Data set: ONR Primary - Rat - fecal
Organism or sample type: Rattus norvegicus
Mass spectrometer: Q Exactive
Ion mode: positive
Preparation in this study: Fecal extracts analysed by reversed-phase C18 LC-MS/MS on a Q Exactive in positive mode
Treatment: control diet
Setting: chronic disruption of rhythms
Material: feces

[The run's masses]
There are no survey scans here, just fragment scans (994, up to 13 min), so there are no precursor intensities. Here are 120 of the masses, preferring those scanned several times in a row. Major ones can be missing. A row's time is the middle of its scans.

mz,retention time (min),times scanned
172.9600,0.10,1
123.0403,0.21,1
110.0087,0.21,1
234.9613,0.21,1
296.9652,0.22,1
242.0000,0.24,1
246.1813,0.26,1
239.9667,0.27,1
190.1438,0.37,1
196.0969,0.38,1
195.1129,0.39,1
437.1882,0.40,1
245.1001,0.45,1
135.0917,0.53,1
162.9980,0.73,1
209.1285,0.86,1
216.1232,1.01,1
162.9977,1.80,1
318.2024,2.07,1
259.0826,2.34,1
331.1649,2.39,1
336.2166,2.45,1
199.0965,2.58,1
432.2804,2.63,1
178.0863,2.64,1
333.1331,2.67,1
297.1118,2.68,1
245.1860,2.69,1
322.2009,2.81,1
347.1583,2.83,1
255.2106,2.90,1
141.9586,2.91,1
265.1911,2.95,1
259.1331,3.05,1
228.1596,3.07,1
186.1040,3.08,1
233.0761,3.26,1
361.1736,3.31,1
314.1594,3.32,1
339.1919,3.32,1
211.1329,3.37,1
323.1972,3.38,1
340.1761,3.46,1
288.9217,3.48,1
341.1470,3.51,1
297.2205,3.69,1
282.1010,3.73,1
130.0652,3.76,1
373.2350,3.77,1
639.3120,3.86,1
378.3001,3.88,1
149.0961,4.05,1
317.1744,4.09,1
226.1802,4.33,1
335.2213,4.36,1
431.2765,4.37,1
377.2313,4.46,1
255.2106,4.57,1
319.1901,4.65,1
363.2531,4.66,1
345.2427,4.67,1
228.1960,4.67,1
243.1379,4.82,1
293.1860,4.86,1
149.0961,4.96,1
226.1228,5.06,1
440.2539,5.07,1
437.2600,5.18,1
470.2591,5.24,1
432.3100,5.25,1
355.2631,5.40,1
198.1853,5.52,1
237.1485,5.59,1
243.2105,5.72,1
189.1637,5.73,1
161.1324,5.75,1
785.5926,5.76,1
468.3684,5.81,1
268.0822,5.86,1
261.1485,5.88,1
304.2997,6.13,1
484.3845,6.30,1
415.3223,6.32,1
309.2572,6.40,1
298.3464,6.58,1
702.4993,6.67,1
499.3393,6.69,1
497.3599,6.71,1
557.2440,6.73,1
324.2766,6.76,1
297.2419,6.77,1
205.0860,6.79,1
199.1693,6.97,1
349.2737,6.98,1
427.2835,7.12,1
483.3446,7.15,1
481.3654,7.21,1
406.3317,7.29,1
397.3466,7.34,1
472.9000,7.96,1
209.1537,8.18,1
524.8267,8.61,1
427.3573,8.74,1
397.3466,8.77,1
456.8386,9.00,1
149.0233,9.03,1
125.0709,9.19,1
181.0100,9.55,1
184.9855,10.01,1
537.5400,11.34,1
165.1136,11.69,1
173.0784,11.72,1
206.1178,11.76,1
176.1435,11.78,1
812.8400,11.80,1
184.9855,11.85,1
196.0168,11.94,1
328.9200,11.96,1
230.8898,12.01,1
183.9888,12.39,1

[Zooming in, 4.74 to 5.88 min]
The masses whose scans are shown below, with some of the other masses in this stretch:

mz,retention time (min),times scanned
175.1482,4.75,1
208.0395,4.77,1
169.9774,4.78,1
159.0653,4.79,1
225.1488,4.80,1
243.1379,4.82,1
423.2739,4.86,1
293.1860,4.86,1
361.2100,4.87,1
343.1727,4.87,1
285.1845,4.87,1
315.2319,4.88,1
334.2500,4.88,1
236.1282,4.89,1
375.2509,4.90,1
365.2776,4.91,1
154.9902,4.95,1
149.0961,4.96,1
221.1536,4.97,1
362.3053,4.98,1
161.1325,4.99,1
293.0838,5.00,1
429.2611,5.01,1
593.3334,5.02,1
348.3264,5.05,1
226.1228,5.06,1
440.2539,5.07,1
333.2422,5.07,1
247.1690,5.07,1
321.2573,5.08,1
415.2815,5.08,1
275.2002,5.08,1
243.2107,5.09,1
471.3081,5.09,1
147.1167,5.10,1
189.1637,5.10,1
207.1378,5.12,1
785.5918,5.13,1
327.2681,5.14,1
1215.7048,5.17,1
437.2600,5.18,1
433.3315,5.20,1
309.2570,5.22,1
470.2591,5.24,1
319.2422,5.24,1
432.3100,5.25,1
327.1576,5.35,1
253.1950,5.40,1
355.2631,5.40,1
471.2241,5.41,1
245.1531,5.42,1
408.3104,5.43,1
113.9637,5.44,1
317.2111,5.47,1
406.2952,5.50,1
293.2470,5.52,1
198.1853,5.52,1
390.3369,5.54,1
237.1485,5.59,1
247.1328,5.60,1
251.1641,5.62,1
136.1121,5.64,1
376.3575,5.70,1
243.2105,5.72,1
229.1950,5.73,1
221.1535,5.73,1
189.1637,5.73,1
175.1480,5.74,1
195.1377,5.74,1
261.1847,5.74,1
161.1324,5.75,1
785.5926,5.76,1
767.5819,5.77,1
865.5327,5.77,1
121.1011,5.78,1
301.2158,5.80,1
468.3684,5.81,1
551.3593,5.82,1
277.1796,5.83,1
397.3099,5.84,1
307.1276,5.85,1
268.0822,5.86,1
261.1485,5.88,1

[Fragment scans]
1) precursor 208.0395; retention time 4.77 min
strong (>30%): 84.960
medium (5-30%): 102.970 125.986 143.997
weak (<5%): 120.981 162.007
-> Likely calcium adduct ion: CaC7H10N3O2+.

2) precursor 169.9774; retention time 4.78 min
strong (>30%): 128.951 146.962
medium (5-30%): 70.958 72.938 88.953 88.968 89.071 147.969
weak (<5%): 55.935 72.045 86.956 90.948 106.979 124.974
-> Likely inorganic or metal-containing ion.

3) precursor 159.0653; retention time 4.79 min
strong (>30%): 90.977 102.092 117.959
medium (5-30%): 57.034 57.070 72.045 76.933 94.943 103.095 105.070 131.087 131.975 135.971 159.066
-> Ion formula probably C7H11O4+. This spectrum alone may not be enough to confirm it.

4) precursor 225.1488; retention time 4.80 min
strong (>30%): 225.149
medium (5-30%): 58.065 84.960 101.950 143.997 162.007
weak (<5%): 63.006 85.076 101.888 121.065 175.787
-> Ion formula probably C13H21O3+. This spectrum alone may not be enough to confirm it.

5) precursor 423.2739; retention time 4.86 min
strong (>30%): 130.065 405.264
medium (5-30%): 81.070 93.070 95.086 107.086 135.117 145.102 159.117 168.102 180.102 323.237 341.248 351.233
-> C24H39O6+; most likely C24H38O6 as [M+H]+. No structure assigned. A better scan would help confirm this.
Annotated peaks: 81.070 C6H9+; 93.070 C7H9+; 95.086 C7H11+; 107.086 C8H11+; 135.117 C10H15+; 145.102 C11H13+; 159.117 C12H15+; 323.237 C23H31O+; 341.248 C23H33O2+; 351.233 C24H31O2+; 405.264 C24H37O5+ (H2O lost)

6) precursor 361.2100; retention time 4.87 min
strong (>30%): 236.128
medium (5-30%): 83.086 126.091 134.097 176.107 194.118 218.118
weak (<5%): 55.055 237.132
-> By mass alone: 134.097 C9H12N+, 126.091 C7H12NO+, 83.086 C6H11+. Formula: undetermined. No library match.

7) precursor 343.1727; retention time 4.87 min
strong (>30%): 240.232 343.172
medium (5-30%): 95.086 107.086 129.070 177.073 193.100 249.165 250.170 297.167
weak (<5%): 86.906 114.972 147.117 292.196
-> Precursor loses CH2O2 to 297.167. By mass alone: 129.070 C10H9+, 107.086 C8H11+, 95.086 C7H11+. Formula: undetermined. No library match.

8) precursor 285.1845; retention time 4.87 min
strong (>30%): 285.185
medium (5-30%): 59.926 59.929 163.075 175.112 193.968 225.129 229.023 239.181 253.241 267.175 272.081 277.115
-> C19H25O2+; most likely C19H24O2 as [M+H]+. No structure assigned.
Possible structures for C19H24O2 [M+H]+ (probability): 0.32 androst-4,9(11)-dien-3,17-dione, CC12CCC(=O)C=C1CCC1C2=CCC2(C)C(=O)CCC12; 0.11 CCc1cc(C)cc(C)c1C1=C(O)C2CCCCC2C1=O; 0.06 CC12CCC(O)=CC1=CCC1C2=CCC2(C)C(=O)CCC12; 0.51 something else
Annotated peaks: 163.075 C10H11O2+; 175.112 C12H15O+; 225.129 C16H17O+ (C3H8O lost); 267.175 C19H23O+ (H2O lost); 285.185 C19H25O2+ precursor

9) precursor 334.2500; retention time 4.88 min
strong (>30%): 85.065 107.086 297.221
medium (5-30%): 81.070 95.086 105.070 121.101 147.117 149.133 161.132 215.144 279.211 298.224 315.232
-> By mass alone: 149.133 C11H17+, 147.117 C11H15+, 121.101 C9H13+, 107.086 C8H11+, 105.070 C8H9+, 95.086 C7H11+, 85.065 C5H9O+, 81.070 C6H9+. Candidate ion formulas, none certain: C17H37NO3P+ 0.13. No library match.

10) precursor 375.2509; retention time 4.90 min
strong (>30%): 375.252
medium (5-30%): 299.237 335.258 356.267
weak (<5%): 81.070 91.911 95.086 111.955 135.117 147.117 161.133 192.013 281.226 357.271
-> Ion formula probably C21H36NaO4+. A better scan would help confirm this.
Annotated peaks: 81.070 C6H9+; 95.086 C7H11+; 135.117 C10H15+; 147.117 C11H15+; 161.133 C12H17+; 281.226 C21H29+; 299.237 C21H31O+; 335.258 C21H35O3+ (HNaO lost); 375.252 C21H36NaO4+ precursor

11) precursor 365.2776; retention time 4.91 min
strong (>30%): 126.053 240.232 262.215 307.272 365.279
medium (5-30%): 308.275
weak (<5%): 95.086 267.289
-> [M+Na]+ of C19H38N2O3: Lauramidopropyl betaine, CCCCCCCCCCCC(=O)NCCC[N+](C)(C)CC(=O)[O-], or an isomer much like it.
Annotated peaks: 95.086 C7H11+; 126.053 C4H9NNaO2+; 240.232 C15H30NO+; 262.215 C15H29NNaO+; 307.272 C17H36N2NaO+ (C2H2O2 lost); 365.279 C19H38N2NaO3+ precursor

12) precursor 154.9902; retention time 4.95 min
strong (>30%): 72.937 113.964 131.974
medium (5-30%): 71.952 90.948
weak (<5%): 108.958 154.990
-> Likely inorganic or metal-containing ion.

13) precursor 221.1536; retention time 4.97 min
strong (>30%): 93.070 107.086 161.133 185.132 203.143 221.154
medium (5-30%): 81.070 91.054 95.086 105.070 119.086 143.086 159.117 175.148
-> The ion is C14H21O2+.
Annotated peaks: 81.070 C6H9+; 91.054 C7H7+; 93.070 C7H9+; 95.086 C7H11+; 105.070 C8H9+; 107.086 C8H11+; 119.086 C9H11+; 143.086 C11H11+; 159.117 C12H15+ (C2H6O2 lost); 161.133 C12H17+ (C2H4O2 lost); 175.148 C13H19+ (CH2O2 lost); 185.132 C14H17+ (2 H2O lost); 203.143 C14H19O+ (H2O lost); 221.154 C14H21O2+ precursor

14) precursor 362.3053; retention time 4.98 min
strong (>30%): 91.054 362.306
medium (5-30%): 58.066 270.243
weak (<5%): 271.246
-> [M]+ of C23H40NO2; probably C[N+](C)(CCCCCCCCCCCCCC(=O)O)Cc1ccccc1 or a near isomer.
Annotated peaks: 58.066 C3H8N+; 91.054 C7H7+; 270.243 C16H32NO2+ (C7H8 lost); 362.306 C23H40NO2+ precursor

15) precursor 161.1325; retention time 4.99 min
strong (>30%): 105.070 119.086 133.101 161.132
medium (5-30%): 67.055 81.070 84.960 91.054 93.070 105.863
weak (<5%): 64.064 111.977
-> The ion is C12H17+.
Annotated peaks: 67.055 C5H7+ (C7H10 lost); 81.070 C6H9+ (C6H8 lost); 91.054 C7H7+ (C5H10 lost); 93.070 C7H9+ (C5H8 lost); 105.070 C8H9+ (C4H8 lost); 119.086 C9H11+ (C3H6 lost); 133.101 C10H13+ (C2H4 lost); 161.132 C12H17+ precursor

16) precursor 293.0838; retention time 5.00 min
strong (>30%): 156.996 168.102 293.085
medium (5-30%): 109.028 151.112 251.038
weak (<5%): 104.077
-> Precursor loses C3H6 to 251.038. By mass alone: 151.112 C10H15O+, 109.028 C6H5O2+. Formula: undetermined. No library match.

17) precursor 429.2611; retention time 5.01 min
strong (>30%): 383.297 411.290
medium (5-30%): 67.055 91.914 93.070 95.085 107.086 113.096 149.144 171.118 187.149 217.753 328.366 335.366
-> By mass alone: 113.096 C7H13O+, 107.086 C8H11+, 95.085 C7H11+, 93.070 C7H9+, 67.055 C5H7+. Formula: undetermined. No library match.

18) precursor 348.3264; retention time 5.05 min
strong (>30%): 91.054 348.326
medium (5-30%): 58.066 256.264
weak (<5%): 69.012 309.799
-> The ion is C23H42NO+.
Annotated peaks: 58.066 C3H8N+; 91.054 C7H7+; 256.264 C16H34NO+ (C7H8 lost); 348.326 C23H42NO+ precursor

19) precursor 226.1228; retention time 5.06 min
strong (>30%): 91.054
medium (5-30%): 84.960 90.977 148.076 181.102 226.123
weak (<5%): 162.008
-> The ion is C15H16NO+.
Annotated peaks: 91.054 C7H7+; 148.076 C9H10NO+ (C6H6 lost); 181.102 C14H13+ (CH3NO lost); 226.123 C15H16NO+ precursor

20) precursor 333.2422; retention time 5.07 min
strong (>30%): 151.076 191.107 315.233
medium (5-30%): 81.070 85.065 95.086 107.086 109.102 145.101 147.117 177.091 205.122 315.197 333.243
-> The ion is C21H33O3+.
Annotated peaks: 81.070 C6H9+; 85.065 C5H9O+; 95.086 C7H11+; 107.086 C8H11+; 109.102 C8H13+; 145.101 C11H13+; 147.117 C11H15+; 151.076 C9H11O2+; 177.091 C11H13O2+; 191.107 C12H15O2+; 205.122 C13H17O2+; 315.233 C21H31O2+ (H2O lost); 333.243 C21H33O3+ precursor

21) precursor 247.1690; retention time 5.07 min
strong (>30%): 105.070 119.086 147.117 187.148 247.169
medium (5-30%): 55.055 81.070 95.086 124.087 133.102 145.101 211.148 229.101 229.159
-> The ion is C16H23O2+.
Annotated peaks: 55.055 C4H7+; 81.070 C6H9+; 95.086 C7H11+; 105.070 C8H9+; 119.086 C9H11+; 133.102 C10H13+; 145.101 C11H13+; 147.117 C11H15+; 187.148 C14H19+ (C2H4O2 lost); 211.148 C16H19+ (2 H2O lost); 229.159 C16H21O+ (H2O lost); 247.169 C16H23O2+ precursor

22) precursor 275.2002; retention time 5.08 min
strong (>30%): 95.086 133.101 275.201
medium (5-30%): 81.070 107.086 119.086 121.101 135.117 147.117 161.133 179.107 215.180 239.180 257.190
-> The ion is C18H27O2+.
Annotated peaks: 81.070 C6H9+; 95.086 C7H11+; 107.086 C8H11+; 119.086 C9H11+; 121.101 C9H13+; 133.101 C10H13+; 135.117 C10H15+; 147.117 C11H15+; 161.133 C12H17+; 179.107 C11H15O2+ (C7H12 lost); 215.180 C16H23+ (C2H4O2 lost); 239.180 C18H23+ (2 H2O lost); 257.190 C18H25O+ (H2O lost); 275.201 C18H27O2+ precursor

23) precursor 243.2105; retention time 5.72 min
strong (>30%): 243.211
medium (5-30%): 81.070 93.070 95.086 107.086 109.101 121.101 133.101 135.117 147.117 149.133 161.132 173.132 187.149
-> The ion is C18H27+.
Annotated peaks: 81.070 C6H9+; 93.070 C7H9+; 95.086 C7H11+; 107.086 C8H11+; 109.101 C8H13+; 121.101 C9H13+; 133.101 C10H13+; 135.117 C10H15+; 147.117 C11H15+ (C7H12 lost); 149.133 C11H17+ (C7H10 lost); 161.132 C12H17+ (C6H10 lost); 173.132 C13H17+ (C5H10 lost); 187.149 C14H19+ (C4H8 lost); 243.211 C18H27+ precursor

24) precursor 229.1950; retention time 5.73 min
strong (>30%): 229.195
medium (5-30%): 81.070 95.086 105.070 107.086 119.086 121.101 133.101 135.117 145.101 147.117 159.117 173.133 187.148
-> The ion is C17H25+.
Annotated peaks: 81.070 C6H9+; 95.086 C7H11+; 105.070 C8H9+; 107.086 C8H11+; 119.086 C9H11+; 121.101 C9H13+; 133.101 C10H13+ (C7H12 lost); 135.117 C10H15+ (C7H10 lost); 145.101 C11H13+ (C6H12 lost); 147.117 C11H15+ (C6H10 lost); 159.117 C12H15+ (C5H10 lost); 173.133 C13H17+ (C4H8 lost); 187.148 C14H19+ (C3H6 lost); 229.195 C17H25+ precursor

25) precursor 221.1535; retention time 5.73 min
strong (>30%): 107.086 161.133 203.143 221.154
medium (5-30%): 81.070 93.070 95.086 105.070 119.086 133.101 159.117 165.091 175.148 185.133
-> C14H21O2+; most likely C14H20O2 as [M+H]+. No structure assigned.
Annotated peaks: 81.070 C6H9+; 93.070 C7H9+; 95.086 C7H11+; 105.070 C8H9+; 107.086 C8H11+; 119.086 C9H11+; 133.101 C10H13+ (C4H8O2 lost); 159.117 C12H15+ (C2H6O2 lost); 161.133 C12H17+ (C2H4O2 lost); 165.091 C10H13O2+ (C4H8 lost); 175.148 C13H19+ (CH2O2 lost); 185.133 C14H17+ (2 H2O lost); 203.143 C14H19O+ (H2O lost); 221.154 C14H21O2+ precursor

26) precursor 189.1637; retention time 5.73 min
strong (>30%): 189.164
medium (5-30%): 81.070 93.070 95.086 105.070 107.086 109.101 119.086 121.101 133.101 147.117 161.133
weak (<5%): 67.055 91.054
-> The ion is C14H21+.
Annotated peaks: 67.055 C5H7+; 81.070 C6H9+; 91.054 C7H7+ (C7H14 lost); 93.070 C7H9+ (C7H12 lost); 95.086 C7H11+ (C7H10 lost); 105.070 C8H9+ (C6H12 lost); 107.086 C8H11+ (C6H10 lost); 109.101 C8H13+ (C6H8 lost); 119.086 C9H11+ (C5H10 lost); 121.101 C9H13+ (C5H8 lost); 133.101 C10H13+ (C4H8 lost); 147.117 C11H15+ (C3H6 lost); 161.133 C12H17+ (C2H4 lost); 189.164 C14H21+ precursor

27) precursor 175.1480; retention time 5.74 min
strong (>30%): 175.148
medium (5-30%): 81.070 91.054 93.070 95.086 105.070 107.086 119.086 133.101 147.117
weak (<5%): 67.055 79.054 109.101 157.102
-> The ion is C13H19+. May be an in-source fragment.
Annotated peaks: 67.055 C5H7+; 79.054 C6H7+ (C7H12 lost); 81.070 C6H9+ (C7H10 lost); 91.054 C7H7+ (C6H12 lost); 93.070 C7H9+ (C6H10 lost); 95.086 C7H11+ (C6H8 lost); 105.070 C8H9+ (C5H10 lost); 107.086 C8H11+ (C5H8 lost); 109.101 C8H13+ (C5H6 lost); 119.086 C9H11+ (C4H8 lost); 133.101 C10H13+ (C3H6 lost); 147.117 C11H15+ (C2H4 lost); 175.148 C13H19+ precursor

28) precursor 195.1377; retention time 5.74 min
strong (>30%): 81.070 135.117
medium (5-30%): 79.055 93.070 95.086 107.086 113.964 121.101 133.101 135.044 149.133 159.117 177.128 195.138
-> C12H19O2+; most likely C12H18O2 as [M+H]+. No structure assigned.
Annotated peaks: 79.055 C6H7+; 81.070 C6H9+; 93.070 C7H9+; 95.086 C7H11+; 107.086 C8H11+ (C4H8O2 lost); 121.101 C9H13+ (C3H6O2 lost); 133.101 C10H13+ (C2H6O2 lost); 135.117 C10H15+ (C2H4O2 lost); 149.133 C11H17+ (CH2O2 lost); 159.117 C12H15+ (2 H2O lost); 177.128 C12H17O+ (H2O lost); 195.138 C12H19O2+ precursor

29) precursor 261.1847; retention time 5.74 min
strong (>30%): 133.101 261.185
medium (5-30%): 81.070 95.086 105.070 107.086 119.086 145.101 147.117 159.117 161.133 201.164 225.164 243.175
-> The ion is C17H25O2+.
Annotated peaks: 81.070 C6H9+; 95.086 C7H11+; 105.070 C8H9+; 107.086 C8H11+; 119.086 C9H11+; 133.101 C10H13+; 145.101 C11H13+; 147.117 C11H15+; 159.117 C12H15+; 161.133 C12H17+; 201.164 C15H21+ (C2H4O2 lost); 225.164 C17H21+ (2 H2O lost); 243.175 C17H23O+ (H2O lost); 261.185 C17H25O2+ precursor

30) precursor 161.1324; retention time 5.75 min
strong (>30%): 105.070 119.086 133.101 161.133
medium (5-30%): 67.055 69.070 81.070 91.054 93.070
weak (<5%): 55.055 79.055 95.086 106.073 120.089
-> The ion is C12H17+.
Annotated peaks: 55.055 C4H7+; 67.055 C5H7+ (C7H10 lost); 69.070 C5H9+ (C7H8 lost); 79.055 C6H7+ (C6H10 lost); 81.070 C6H9+ (C6H8 lost); 91.054 C7H7+ (C5H10 lost); 93.070 C7H9+ (C5H8 lost); 95.086 C7H11+ (C5H6 lost); 105.070 C8H9+ (C4H8 lost); 119.086 C9H11+ (C3H6 lost); 133.101 C10H13+ (C2H4 lost); 161.133 C12H17+ precursor

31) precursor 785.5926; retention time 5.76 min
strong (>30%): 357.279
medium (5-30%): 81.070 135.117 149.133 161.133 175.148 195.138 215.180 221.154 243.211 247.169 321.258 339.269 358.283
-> The ion is C48H81O8+.
Annotated peaks: 81.070 C6H9+; 135.117 C10H15+; 149.133 C11H17+; 161.133 C12H17+; 175.148 C13H19+; 195.138 C12H19O2+; 215.180 C16H23+; 221.154 C14H21O2+; 243.211 C18H27+; 247.169 C16H23O2+; 321.258 C24H33+; 339.269 C24H35O+; 357.279 C24H37O2+

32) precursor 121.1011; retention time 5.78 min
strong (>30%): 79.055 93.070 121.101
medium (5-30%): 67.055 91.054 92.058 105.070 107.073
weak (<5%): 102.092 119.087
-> The ion is C9H13+.
Annotated peaks: 67.055 C5H7+ (C4H6 lost); 79.055 C6H7+ (C3H6 lost); 91.054 C7H7+ (C2H6 lost); 93.070 C7H9+ (C2H4 lost); 105.070 C8H9+ (CH4 lost); 121.101 C9H13+ precursor

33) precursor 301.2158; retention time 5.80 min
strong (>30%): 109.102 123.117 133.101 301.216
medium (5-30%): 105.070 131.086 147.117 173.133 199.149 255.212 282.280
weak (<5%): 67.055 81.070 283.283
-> The ion is C20H29O2+. Likely class: Prenol lipids.
Annotated peaks: 67.055 C5H7+; 81.070 C6H9+; 105.070 C8H9+; 109.102 C8H13+; 123.117 C9H15+; 131.086 C10H11+; 133.101 C10H13+; 147.117 C11H15+; 173.133 C13H17+; 199.149 C15H19+; 255.212 C19H27+ (CH2O2 lost); 301.216 C20H29O2+ precursor

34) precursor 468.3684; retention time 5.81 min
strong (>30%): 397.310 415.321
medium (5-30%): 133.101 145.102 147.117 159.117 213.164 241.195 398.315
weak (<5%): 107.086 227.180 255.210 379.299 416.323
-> [M+NH4]+ of trihydroxycholestanoic acid (C27H46O5); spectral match. CC(CCCC(C)C1CCC2C3C(O)CC4CC(O)CCC4(C)C3CC(O)C12C)C(=O)O.
Annotated peaks: 107.086 C8H11+; 133.101 C10H13+; 145.102 C11H13+; 147.117 C11H15+; 159.117 C12H15+; 213.164 C16H21+; 227.180 C17H23+; 241.195 C18H25+; 379.299 C27H39O+; 397.310 C27H41O2+; 415.321 C27H43O3+ (2 H2O + NH3 lost)

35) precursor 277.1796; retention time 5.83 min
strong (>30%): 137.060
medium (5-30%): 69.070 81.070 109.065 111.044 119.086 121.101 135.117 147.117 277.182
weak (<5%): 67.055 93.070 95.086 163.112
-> The ion is C17H25O3+.
Annotated peaks: 67.055 C5H7+; 69.070 C5H9+; 81.070 C6H9+; 93.070 C7H9+; 95.086 C7H11+; 109.065 C7H9O+; 111.044 C6H7O2+; 119.086 C9H11+; 121.101 C9H13+; 135.117 C10H15+; 137.060 C8H9O2+; 147.117 C11H15+; 163.112 C11H15O+; 277.182 C17H25O3+ precursor

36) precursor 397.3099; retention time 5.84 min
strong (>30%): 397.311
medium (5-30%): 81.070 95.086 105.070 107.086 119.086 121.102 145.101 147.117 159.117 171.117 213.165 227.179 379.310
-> The ion is C27H41O2+.
Possible structures (probability): 0.22 3beta,7alpha-Dihydroxy-5-cholestenoate, CC(CCCC(C)C1CCC2C3C(O)C=C4CC(O)CCC4(C)C3CCC12C)C(=O)O as [M+H-2H2O]+; 0.04 CC(CCCC(C)C1CCC2C3C=CC4=CC(O)CCC4(C)C3CCC12C)C(=O)O as [M+H-H2O]+; 0.04 3beta,4beta-dihydroxycholest-5-en-26-oate, CC(CCCC(C)C1CCC2C3CC=C4C(O)C(O)CCC4(C)C3CCC12C)C(=O)O as [M+H-2H2O]+; 0.70 something else
Annotated peaks: 81.070 C6H9+; 95.086 C7H11+; 105.070 C8H9+; 107.086 C8H11+; 119.086 C9H11+; 121.102 C9H13+; 145.101 C11H13+; 147.117 C11H15+; 159.117 C12H15+; 171.117 C13H15+; 213.165 C16H21+; 397.311 C27H41O2+ precursor

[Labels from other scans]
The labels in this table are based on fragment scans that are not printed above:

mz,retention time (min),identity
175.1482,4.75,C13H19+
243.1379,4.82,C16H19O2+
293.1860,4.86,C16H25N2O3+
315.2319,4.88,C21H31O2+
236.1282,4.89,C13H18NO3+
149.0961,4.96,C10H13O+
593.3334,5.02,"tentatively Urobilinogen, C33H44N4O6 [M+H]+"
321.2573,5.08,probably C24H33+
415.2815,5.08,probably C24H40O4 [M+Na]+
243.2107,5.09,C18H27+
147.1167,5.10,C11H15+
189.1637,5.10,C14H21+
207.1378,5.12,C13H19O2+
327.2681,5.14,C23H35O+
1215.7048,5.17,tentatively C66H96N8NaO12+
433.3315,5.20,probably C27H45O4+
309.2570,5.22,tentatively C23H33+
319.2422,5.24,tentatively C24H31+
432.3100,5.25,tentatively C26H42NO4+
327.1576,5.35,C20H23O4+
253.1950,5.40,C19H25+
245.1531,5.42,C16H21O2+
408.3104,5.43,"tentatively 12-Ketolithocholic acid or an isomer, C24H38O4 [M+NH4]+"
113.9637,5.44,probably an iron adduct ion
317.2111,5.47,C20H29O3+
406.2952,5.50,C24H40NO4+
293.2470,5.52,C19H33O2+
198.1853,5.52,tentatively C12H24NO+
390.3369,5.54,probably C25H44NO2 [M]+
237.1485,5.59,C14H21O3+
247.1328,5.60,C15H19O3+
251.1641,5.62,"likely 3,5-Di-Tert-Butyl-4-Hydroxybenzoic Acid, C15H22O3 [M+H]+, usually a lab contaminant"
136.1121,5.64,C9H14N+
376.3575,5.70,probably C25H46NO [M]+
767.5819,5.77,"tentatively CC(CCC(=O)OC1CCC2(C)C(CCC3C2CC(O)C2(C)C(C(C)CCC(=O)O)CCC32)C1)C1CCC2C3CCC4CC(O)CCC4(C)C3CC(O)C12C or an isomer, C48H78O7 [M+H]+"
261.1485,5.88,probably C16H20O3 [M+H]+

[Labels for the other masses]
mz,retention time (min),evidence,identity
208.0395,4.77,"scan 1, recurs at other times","probably a calcium adduct ion (perhaps background, or a peak's tail)"
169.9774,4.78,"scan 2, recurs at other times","probably an inorganic or metal-containing ion (perhaps background, or a peak's tail)"
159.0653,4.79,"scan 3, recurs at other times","tentatively C7H11O4+ (perhaps background, or a peak's tail)"
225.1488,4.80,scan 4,tentatively C13H21O3+
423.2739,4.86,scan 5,probably C24H38O6 [M+H]+
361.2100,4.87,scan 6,unknown
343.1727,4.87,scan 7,unknown
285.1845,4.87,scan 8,probably C19H24O2 [M+H]+
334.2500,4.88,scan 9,unknown
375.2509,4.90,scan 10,tentatively C21H36NaO4+
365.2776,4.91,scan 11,"Lauramidopropyl betaine or an isomer, C19H38N2O3 [M+Na]+, usually a lab contaminant"
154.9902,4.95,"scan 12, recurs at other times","probably an inorganic or metal-containing ion (perhaps background, or a peak's tail)"
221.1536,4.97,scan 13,C14H21O2+
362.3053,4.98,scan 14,"likely C[N+](C)(CCCCCCCCCCCCCC(=O)O)Cc1ccccc1 or an isomer, C23H40NO2 [M]+"
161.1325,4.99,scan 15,C12H17+
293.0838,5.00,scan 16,unknown
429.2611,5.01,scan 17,unknown
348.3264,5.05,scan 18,C23H42NO+
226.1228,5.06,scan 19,C15H16NO+
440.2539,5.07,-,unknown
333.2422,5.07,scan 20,C21H33O3+
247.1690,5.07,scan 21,C16H23O2+
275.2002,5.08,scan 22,C18H27O2+
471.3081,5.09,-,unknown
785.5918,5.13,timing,probably [2M+H]+ of the molecule that gives 415.2815 (C24H40O4)
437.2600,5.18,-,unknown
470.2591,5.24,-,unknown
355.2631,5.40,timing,probably [M+H-2H2O]+ of the molecule that gives 408.3104 (tentatively 12-Ketolithocholic acid or an isomer)
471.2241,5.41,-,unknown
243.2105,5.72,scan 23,C18H27+
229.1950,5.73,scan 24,C17H25+
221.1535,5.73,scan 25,probably C14H20O2 [M+H]+
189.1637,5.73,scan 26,C14H21+
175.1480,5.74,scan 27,C13H19+
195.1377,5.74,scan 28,probably C12H18O2 [M+H]+
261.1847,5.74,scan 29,C17H25O2+
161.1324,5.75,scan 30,C12H17+
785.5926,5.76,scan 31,C48H81O8+
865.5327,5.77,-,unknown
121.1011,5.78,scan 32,C9H13+
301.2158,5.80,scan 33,C20H29O2+
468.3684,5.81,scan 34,"putatively trihydroxycholestanoic acid, C27H46O5 [M+NH4]+"
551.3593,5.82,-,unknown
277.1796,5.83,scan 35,C17H25O3+
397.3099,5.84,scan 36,C27H41O2+
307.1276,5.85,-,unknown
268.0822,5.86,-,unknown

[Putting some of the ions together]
- At 5.08 min, 2 masses probably come from one molecule, C24H40O4: 415.2815 [M+Na]+ and 785.5918 [2M+H]+.
- At 5.43 min, 2 masses probably come from one molecule, tentatively 12-Ketolithocholic acid or an isomer (C24H38O4): 408.3104 [M+NH4]+ and 355.2631 [M+H-2H2O]+.